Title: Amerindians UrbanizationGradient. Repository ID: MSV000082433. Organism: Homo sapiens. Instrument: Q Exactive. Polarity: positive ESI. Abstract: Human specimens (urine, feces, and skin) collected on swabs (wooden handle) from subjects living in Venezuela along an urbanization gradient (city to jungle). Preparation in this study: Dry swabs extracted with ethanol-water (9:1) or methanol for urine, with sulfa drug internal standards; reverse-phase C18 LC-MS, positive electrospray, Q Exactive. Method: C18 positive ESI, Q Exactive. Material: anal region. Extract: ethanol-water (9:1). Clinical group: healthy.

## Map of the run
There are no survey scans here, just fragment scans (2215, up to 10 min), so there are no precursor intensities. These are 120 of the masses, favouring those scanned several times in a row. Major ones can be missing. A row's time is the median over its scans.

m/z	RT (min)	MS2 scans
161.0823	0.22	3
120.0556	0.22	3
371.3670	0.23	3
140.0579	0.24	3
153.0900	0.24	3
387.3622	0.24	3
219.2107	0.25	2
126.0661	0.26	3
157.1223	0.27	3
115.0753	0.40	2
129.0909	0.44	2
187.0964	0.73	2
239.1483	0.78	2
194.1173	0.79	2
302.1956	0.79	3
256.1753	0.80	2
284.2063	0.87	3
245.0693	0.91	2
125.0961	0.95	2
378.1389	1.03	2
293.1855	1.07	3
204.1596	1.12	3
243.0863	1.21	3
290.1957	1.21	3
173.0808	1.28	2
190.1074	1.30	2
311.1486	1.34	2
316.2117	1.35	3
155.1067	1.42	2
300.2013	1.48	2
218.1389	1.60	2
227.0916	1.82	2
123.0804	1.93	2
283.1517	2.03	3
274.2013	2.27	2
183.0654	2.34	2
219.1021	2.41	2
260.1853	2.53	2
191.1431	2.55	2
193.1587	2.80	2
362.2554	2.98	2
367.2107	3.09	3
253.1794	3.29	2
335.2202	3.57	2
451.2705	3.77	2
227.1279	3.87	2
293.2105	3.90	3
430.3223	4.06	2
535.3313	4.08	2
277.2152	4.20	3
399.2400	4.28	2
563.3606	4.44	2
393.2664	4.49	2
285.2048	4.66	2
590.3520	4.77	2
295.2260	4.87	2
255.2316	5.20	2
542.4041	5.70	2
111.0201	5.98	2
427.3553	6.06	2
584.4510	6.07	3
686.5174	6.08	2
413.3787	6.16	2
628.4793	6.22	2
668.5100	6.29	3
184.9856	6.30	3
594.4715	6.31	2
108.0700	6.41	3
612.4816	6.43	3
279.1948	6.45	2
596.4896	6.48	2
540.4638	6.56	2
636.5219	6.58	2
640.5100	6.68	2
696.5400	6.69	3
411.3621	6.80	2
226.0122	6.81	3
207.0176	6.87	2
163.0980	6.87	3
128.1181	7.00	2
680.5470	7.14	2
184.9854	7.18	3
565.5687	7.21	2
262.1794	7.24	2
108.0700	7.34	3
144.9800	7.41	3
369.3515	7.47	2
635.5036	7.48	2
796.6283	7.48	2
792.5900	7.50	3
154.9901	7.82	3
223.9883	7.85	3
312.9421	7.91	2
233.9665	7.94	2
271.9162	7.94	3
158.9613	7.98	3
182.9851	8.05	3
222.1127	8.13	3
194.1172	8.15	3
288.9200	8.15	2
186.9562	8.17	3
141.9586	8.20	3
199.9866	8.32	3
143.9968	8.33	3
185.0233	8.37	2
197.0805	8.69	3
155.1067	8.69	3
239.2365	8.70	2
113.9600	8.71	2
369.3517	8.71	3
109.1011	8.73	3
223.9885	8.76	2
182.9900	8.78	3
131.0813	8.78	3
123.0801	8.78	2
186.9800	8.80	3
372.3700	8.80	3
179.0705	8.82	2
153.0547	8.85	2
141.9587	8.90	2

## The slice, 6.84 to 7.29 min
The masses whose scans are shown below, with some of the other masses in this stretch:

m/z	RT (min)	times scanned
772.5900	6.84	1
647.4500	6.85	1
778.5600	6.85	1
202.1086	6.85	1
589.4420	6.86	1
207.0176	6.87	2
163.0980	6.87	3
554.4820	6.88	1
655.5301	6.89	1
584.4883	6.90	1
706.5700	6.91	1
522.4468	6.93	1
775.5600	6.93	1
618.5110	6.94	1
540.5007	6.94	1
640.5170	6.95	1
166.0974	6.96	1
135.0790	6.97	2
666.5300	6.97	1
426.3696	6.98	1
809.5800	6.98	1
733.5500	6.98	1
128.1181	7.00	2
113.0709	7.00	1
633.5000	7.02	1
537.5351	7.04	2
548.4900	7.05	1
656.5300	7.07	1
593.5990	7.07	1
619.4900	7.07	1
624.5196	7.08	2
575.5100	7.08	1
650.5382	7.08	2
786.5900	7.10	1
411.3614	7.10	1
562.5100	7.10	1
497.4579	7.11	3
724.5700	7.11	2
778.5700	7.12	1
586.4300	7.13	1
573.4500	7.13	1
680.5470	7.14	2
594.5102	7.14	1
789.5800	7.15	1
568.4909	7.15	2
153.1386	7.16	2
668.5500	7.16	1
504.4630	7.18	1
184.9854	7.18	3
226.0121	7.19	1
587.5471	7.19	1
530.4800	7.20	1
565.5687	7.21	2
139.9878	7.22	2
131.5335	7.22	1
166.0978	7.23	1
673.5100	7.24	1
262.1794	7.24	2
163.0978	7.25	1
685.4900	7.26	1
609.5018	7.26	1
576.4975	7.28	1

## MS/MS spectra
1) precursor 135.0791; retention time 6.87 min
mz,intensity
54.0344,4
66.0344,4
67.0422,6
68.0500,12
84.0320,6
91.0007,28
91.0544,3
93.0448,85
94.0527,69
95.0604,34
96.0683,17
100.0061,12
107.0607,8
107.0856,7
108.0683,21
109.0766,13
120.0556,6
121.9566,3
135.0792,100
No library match. No confident formula. Precursor loses HCN to 108.0683. Fragments with one fitting formula: 120.0556 C6H6N3+, 107.0856 C8H11+, 107.0607 C6H7N2+, 95.0604 C5H7N2+, 93.0448 C5H5N2+, 68.0500 C4H6N+.

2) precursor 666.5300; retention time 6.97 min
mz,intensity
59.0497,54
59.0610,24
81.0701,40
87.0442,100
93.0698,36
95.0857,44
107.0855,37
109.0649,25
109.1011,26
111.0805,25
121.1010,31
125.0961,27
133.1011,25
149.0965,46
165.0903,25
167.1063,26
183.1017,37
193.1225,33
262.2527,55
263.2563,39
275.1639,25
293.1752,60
Best ion formula, uncertain: C39H72NO7+. A better scan would help confirm this. (p = 0.88).
Fragment ions:
59.0497 C3H7O+
81.0701 C6H9+
87.0442 C4H7O2+
93.0698 C7H9+
95.0857 C7H11+
107.0855 C8H11+
109.0649 C7H9O+
109.1011 C8H13+
111.0805 C7H11O+
149.0965 C10H13O+
165.0903 C10H13O2+
167.1063 C10H15O2+
183.1017 C10H15O3+
193.1225 C12H17O2+
262.2527 C18H32N+
275.1639 C17H23O3+
293.1752 C17H25O4+

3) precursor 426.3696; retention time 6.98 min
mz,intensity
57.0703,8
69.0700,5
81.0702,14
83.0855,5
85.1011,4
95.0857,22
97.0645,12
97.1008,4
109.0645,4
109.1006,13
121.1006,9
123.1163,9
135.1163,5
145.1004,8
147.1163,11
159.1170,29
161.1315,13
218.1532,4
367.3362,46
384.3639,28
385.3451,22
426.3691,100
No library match. No confident formula. Fragments with one fitting formula: 159.1170 C12H15+, 147.1163 C11H15+, 145.1004 C11H13+, 135.1163 C10H15+, 123.1163 C9H15+, 109.1006 C8H13+, 97.1008 C7H13+, 95.0857 C7H11+, 85.1011 C6H13+, 83.0855 C6H11+, 81.0702 C6H9+, 69.0700 C5H9+, 57.0703 C4H9+.

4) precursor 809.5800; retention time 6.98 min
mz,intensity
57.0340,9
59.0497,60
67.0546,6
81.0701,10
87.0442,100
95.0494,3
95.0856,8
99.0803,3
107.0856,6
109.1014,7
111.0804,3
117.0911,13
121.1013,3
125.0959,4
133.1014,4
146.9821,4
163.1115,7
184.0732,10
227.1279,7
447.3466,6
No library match. No confident formula. Fragments with one fitting formula: 109.1014 C8H13+, 107.0856 C8H11+, 95.0856 C7H11+, 87.0442 C4H7O2+, 81.0701 C6H9+, 67.0546 C5H7+, 59.0497 C3H7O+, 57.0340 C3H5O+.

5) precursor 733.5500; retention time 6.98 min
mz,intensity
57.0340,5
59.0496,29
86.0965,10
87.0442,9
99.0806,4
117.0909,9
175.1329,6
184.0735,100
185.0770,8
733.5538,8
Best ion formula, uncertain: C39H78N2O8P+. Another ion of the same compound would help confirm this. (p = 0.56).
Fragment ions:
57.0340 C3H5O+
59.0496 C3H7O+
86.0965 C5H12N+
87.0442 C4H7O2+
99.0806 C6H11O+
117.0909 C6H13O2+
175.1329 C9H19O3+
184.0735 C5H15NO4P+
733.5538 precursor

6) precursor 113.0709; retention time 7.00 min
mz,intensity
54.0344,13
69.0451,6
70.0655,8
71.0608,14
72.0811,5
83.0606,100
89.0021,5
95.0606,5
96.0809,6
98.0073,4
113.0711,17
C5H9N2O+; most likely C5H8N2O as [M+H]+. No structure assigned. (p = 0.77).
Fragment ions:
54.0344 C3H4N+
69.0451 C3H5N2+
70.0655 C4H8N+
71.0608 C3H7N2+
83.0606 C4H7N2+
95.0606 C5H7N2+
113.0711 precursor

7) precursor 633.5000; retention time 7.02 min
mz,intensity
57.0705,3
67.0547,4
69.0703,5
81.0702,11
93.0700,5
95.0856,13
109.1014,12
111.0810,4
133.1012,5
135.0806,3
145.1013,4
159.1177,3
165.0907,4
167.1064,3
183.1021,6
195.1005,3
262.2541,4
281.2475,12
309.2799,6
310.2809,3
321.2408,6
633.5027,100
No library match. Candidate ion formulas, none certain: C41H65N2O3+, score 0.09. Fragments with one fitting formula: 159.1177 C12H15+, 145.1013 C11H13+, 135.0806 C9H11O+, 111.0810 C7H11O+, 109.1014 C8H13+, 95.0856 C7H11+, 93.0700 C7H9+, 81.0702 C6H9+, 69.0703 C5H9+, 67.0547 C5H7+, 57.0705 C4H9+.

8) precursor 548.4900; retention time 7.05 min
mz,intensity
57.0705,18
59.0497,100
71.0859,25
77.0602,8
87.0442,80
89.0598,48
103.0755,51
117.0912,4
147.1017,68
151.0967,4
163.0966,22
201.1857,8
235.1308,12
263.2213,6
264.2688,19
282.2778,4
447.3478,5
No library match. Candidate ion formulas, none certain: C31H66NO6+, score 0.32. Fragments with one fitting formula: 147.1017 C7H15O3+, 103.0755 C5H11O2+, 89.0598 C4H9O2+, 87.0442 C4H7O2+, 77.0602 C3H9O2+, 71.0859 C5H11+, 59.0497 C3H7O+, 57.0705 C4H9+. Commonly read as 89.0598 (polyethylene glycol unit), though other structures fit.

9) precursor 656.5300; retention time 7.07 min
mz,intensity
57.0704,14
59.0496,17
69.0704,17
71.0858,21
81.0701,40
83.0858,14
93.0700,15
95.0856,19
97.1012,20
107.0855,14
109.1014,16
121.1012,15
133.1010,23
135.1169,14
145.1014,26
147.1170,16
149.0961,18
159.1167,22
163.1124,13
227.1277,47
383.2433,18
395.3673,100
Best ion formula, uncertain: C34H74NO10+. The call may need more than this one scan. (p = 0.52).
Possible structures for C34H70O10 [M+NH4]+ (probability):
CCCCCCCCCCCCOCCOCCOCCOCCOCCOCCOCCOCCOCCOCCCC, p=17%
something else, p=83%
Fragment ions:
57.0704 C4H9+
59.0496 C3H7O+
69.0704 C5H9+
71.0858 C5H11+
81.0701 C6H9+
83.0858 C6H11+
93.0700 C7H9+
95.0856 C7H11+
97.1012 C7H13+
107.0855 C8H11+
109.1014 C8H13+
135.1169 C10H15+
145.1014 C11H13+
147.1170 C11H15+
149.0961 C10H13O+
159.1167 C12H15+
163.1124 C11H15O+
227.1277 C12H19O4+

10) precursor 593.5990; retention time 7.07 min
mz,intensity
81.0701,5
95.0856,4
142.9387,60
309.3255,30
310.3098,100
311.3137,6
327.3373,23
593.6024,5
Likely CCCCCCCCCCCCCCCCCC(=O)NCCNC(=O)CCCCCCCCCCCCCCCCC or a close isomer (C38H76N2O2, [M+H]+). (p = 0.73). Class: Fatty Acyls.
Fragment ions:
81.0701 C6H9+
95.0856 C7H11+
309.3255 C20H41N2+
310.3098 C20H40NO+
327.3373 C20H43N2O+
593.6024 precursor

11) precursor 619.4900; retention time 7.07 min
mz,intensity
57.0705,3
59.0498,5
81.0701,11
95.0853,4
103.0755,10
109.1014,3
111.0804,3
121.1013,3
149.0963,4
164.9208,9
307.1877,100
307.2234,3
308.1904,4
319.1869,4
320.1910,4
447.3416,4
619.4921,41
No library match. No confident formula. Fragments with one fitting formula: 103.0755 C5H11O2+, 81.0701 C6H9+.

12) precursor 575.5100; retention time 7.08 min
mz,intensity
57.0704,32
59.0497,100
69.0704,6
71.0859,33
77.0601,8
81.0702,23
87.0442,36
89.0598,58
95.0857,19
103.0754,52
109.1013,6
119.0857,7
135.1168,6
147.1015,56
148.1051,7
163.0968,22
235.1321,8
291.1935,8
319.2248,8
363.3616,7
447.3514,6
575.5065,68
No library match. No confident formula. Fragments with one fitting formula: 135.1168 C10H15+, 119.0857 C9H11+, 109.1013 C8H13+, 95.0857 C7H11+, 89.0598 C4H9O2+, 87.0442 C4H7O2+, 81.0702 C6H9+, 77.0601 C3H9O2+, 71.0859 C5H11+, 69.0704 C5H9+, 59.0497 C3H7O+, 57.0704 C4H9+. Commonly read as 89.0598 (polyethylene glycol unit), though other structures fit.

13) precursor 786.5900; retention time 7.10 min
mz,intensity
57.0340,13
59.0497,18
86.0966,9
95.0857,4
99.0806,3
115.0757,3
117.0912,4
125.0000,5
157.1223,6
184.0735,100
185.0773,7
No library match. No confident formula. Fragments with one fitting formula: 86.0966 C5H12N+, 59.0497 C3H7O+, 57.0340 C3H5O+.

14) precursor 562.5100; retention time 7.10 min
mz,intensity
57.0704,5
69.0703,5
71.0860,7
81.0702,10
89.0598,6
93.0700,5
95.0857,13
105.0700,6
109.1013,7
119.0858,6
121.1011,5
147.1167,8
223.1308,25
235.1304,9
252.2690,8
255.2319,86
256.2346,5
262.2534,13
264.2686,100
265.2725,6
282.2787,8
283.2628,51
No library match. No confident formula. Fragments with one fitting formula: 147.1167 C11H15+, 119.0858 C9H11+, 109.1013 C8H13+, 105.0700 C8H9+, 95.0857 C7H11+, 89.0598 C4H9O2+, 81.0702 C6H9+, 71.0860 C5H11+, 69.0703 C5H9+.

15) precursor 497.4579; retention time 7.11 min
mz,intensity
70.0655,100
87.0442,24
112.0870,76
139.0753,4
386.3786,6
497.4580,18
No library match. No confident formula. Fragments with one fitting formula: 112.0870 C5H10N3+, 87.0442 C4H7O2+, 70.0655 C4H8N+. Commonly read as 70.0655 (proline immonium), though other structures fit.

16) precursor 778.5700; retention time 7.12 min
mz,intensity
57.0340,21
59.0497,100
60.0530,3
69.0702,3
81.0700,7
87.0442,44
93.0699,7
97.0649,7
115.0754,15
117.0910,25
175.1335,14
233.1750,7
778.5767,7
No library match. No confident formula. Fragments with one fitting formula: 97.0649 C6H9O+, 93.0699 C7H9+, 87.0442 C4H7O2+, 81.0700 C6H9+, 59.0497 C3H7O+, 57.0340 C3H5O+.

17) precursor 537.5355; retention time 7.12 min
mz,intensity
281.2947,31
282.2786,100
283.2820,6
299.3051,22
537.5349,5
[M+H]+ of C34H68N2O2; a weak lead is N-[2-(hexadecanoylamino)ethyl]hexadecanamide, CCCCCCCCCCCCCCCC(=O)NCCNC(=O)CCCCCCCCCCCCCCC or something close to it. (p = 0.68). Class: Fatty Acyls.
Fragment ions:
281.2947 C18H37N2+
282.2786 C18H36NO+
299.3051 C18H39N2O+
537.5349 precursor

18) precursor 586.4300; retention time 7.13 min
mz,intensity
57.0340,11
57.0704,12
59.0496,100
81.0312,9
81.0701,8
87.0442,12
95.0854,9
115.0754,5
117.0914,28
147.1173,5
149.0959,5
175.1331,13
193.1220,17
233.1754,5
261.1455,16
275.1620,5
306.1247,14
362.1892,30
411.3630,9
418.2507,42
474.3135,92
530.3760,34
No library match. No confident formula. Fragments with one fitting formula: 117.0914 C6H13O2+, 95.0854 C7H11+, 87.0442 C4H7O2+, 81.0701 C6H9+, 59.0496 C3H7O+, 57.0704 C4H9+, 57.0340 C3H5O+.

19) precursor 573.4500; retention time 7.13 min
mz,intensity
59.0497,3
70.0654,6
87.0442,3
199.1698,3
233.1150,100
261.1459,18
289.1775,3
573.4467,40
Best ion formula, uncertain: C34H62NaO5+. Another ion of the same compound would help confirm this. (p = 0.74).
Fragment ions:
233.1150 C12H18NaO3+
261.1459 C14H22NaO3+
573.4467 precursor

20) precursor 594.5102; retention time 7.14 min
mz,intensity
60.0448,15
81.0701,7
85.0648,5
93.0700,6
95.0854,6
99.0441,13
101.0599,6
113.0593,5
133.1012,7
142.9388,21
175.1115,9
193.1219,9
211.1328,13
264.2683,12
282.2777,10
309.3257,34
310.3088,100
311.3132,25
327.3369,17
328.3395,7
Best ion formula, uncertain: C36H68NO5+. A better scan would help confirm this.

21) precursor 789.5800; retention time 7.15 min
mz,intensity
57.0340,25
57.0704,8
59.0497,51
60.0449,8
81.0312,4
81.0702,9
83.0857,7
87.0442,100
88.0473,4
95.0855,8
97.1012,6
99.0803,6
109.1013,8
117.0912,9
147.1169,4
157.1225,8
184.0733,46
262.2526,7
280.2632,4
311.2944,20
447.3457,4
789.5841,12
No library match. No confident formula. Fragments with one fitting formula: 157.1225 C9H17O2+, 117.0912 C6H13O2+, 109.1013 C8H13+, 97.1012 C7H13+, 95.0855 C7H11+, 87.0442 C4H7O2+, 83.0857 C6H11+, 81.0702 C6H9+, 60.0449 C2H6NO+, 59.0497 C3H7O+, 57.0704 C4H9+, 57.0340 C3H5O+.

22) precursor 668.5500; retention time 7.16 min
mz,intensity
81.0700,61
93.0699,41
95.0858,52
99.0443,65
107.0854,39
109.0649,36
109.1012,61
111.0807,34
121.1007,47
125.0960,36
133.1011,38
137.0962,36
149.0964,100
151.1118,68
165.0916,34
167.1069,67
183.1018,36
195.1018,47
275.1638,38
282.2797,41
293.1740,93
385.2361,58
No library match. No confident formula. Fragments with one fitting formula: 149.0964 C10H13O+, 111.0807 C7H11O+, 109.1012 C8H13+, 109.0649 C7H9O+, 107.0854 C8H11+, 99.0443 C5H7O2+, 95.0858 C7H11+, 93.0699 C7H9+, 81.0700 C6H9+.

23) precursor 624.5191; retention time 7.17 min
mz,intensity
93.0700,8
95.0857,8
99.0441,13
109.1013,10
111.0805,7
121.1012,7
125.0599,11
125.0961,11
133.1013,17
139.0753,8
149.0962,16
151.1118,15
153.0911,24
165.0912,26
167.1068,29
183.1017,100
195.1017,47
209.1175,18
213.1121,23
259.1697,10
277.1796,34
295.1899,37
Best ion formula, uncertain: C37H70NO6+. (p = 0.52).
Fragment ions:
93.0700 C7H9+
95.0857 C7H11+
99.0441 C5H7O2+
109.1013 C8H13+
111.0805 C7H11O+
125.0599 C7H9O2+
139.0753 C8H11O2+
149.0962 C10H13O+
151.1118 C10H15O+
153.0911 C9H13O2+
165.0912 C10H13O2+
167.1068 C10H15O2+
183.1017 C10H15O3+
195.1017 C11H15O3+
209.1175 C12H17O3+
213.1121 C11H17O4+
259.1697 C17H23O2+
277.1796 C17H25O3+
295.1899 C17H27O4+

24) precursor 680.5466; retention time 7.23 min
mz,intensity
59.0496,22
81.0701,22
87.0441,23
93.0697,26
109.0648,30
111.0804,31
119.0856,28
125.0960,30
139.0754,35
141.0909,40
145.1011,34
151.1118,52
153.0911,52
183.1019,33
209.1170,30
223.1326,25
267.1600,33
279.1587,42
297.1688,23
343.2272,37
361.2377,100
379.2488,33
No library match. Candidate ion formulas, none certain: C40H74NO7+, score 0.86. Top candidate: [M+H]+ of C40H73NO7. Assuming C40H74NO7+: assigned product ions: 379.2488 C22H35O5+, 361.2377 C22H33O4+, 343.2272 C22H31O3+, 297.1688 C16H25O5+, 279.1587 C16H23O4+, 267.1600 C15H23O4+, 223.1326 C13H19O3+, 209.1170 C12H17O3+, 183.1019 C10H15O3+, 153.0911 C9H13O2+, 151.1118 C10H15O+, 145.1011 C11H13+, 141.0909 C8H13O2+, 139.0754 C8H11O2+, 119.0856 C9H11+, 111.0804 C7H11O+, 109.0648 C7H9O+, 93.0697 C7H9+, 87.0441 C4H7O2+, 81.0701 C6H9+, 59.0496 C3H7O+.

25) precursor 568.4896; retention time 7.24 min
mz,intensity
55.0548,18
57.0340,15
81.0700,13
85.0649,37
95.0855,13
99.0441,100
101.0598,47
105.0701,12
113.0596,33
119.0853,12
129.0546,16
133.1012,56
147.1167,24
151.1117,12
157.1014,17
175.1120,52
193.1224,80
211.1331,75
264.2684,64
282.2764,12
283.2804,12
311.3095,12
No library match. No confident formula. Fragments with one fitting formula: 157.1014 C12H13+, 147.1167 C11H15+, 119.0853 C9H11+, 105.0701 C8H9+, 95.0855 C7H11+, 85.0649 C5H9O+, 81.0700 C6H9+, 57.0340 C3H5O+, 55.0548 C4H7+.

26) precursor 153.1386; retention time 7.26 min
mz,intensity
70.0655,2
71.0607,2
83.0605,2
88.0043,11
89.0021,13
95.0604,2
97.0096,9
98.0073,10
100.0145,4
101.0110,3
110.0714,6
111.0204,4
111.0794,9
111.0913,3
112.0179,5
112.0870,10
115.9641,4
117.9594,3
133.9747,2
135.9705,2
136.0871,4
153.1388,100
Composition C9H17N2+; not identified further. Another ion of the same compound would help confirm this.

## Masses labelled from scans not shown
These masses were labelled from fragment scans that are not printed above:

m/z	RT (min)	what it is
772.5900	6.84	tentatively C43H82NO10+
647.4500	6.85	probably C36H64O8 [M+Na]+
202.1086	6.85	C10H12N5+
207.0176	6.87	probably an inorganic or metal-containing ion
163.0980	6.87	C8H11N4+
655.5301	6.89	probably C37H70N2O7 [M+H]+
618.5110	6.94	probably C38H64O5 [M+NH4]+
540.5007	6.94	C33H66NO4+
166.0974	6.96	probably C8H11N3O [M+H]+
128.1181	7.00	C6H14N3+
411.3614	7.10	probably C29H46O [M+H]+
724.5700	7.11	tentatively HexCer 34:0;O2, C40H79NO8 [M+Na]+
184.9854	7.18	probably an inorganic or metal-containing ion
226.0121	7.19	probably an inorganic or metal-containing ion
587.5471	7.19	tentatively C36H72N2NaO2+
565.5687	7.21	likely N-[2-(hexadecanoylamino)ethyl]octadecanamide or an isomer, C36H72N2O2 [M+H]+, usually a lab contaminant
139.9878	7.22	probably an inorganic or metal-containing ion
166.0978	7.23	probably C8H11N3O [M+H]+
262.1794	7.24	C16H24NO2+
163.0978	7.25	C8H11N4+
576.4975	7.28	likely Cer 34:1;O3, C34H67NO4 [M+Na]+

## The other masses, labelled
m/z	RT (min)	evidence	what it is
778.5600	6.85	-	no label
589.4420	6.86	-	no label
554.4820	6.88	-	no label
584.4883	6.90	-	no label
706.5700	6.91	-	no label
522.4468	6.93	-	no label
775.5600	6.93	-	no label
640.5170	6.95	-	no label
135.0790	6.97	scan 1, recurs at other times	no label (perhaps background, or a peak's tail)
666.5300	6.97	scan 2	tentatively C39H72NO7+
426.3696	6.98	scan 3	no label
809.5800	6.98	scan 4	no label
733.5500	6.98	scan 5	tentatively C39H78N2O8P+
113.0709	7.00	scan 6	probably C5H8N2O [M+H]+
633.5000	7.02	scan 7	no label
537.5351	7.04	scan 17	tentatively N-[2-(hexadecanoylamino)ethyl]hexadecanamide or an isomer, C34H68N2O2 [M+H]+, usually a lab contaminant
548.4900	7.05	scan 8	no label
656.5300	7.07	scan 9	tentatively C34H74NO10+
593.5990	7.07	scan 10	likely CCCCCCCCCCCCCCCCCC(=O)NCCNC(=O)CCCCCCCCCCCCCCCCC or an isomer, C38H76N2O2 [M+H]+, usually a lab contaminant
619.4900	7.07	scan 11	no label
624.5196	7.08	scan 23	tentatively C37H70NO6+
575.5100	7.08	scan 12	no label
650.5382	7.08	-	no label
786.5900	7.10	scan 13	no label
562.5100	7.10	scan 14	no label
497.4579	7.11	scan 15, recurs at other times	no label (perhaps background, or a peak's tail)
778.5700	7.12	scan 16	no label
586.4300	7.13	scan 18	no label
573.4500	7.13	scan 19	tentatively C34H62NaO5+
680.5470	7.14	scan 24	no label
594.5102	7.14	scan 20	tentatively C36H68NO5+
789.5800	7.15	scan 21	no label
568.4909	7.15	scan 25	no label
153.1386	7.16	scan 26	probably C9H17N2+
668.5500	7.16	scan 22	no label
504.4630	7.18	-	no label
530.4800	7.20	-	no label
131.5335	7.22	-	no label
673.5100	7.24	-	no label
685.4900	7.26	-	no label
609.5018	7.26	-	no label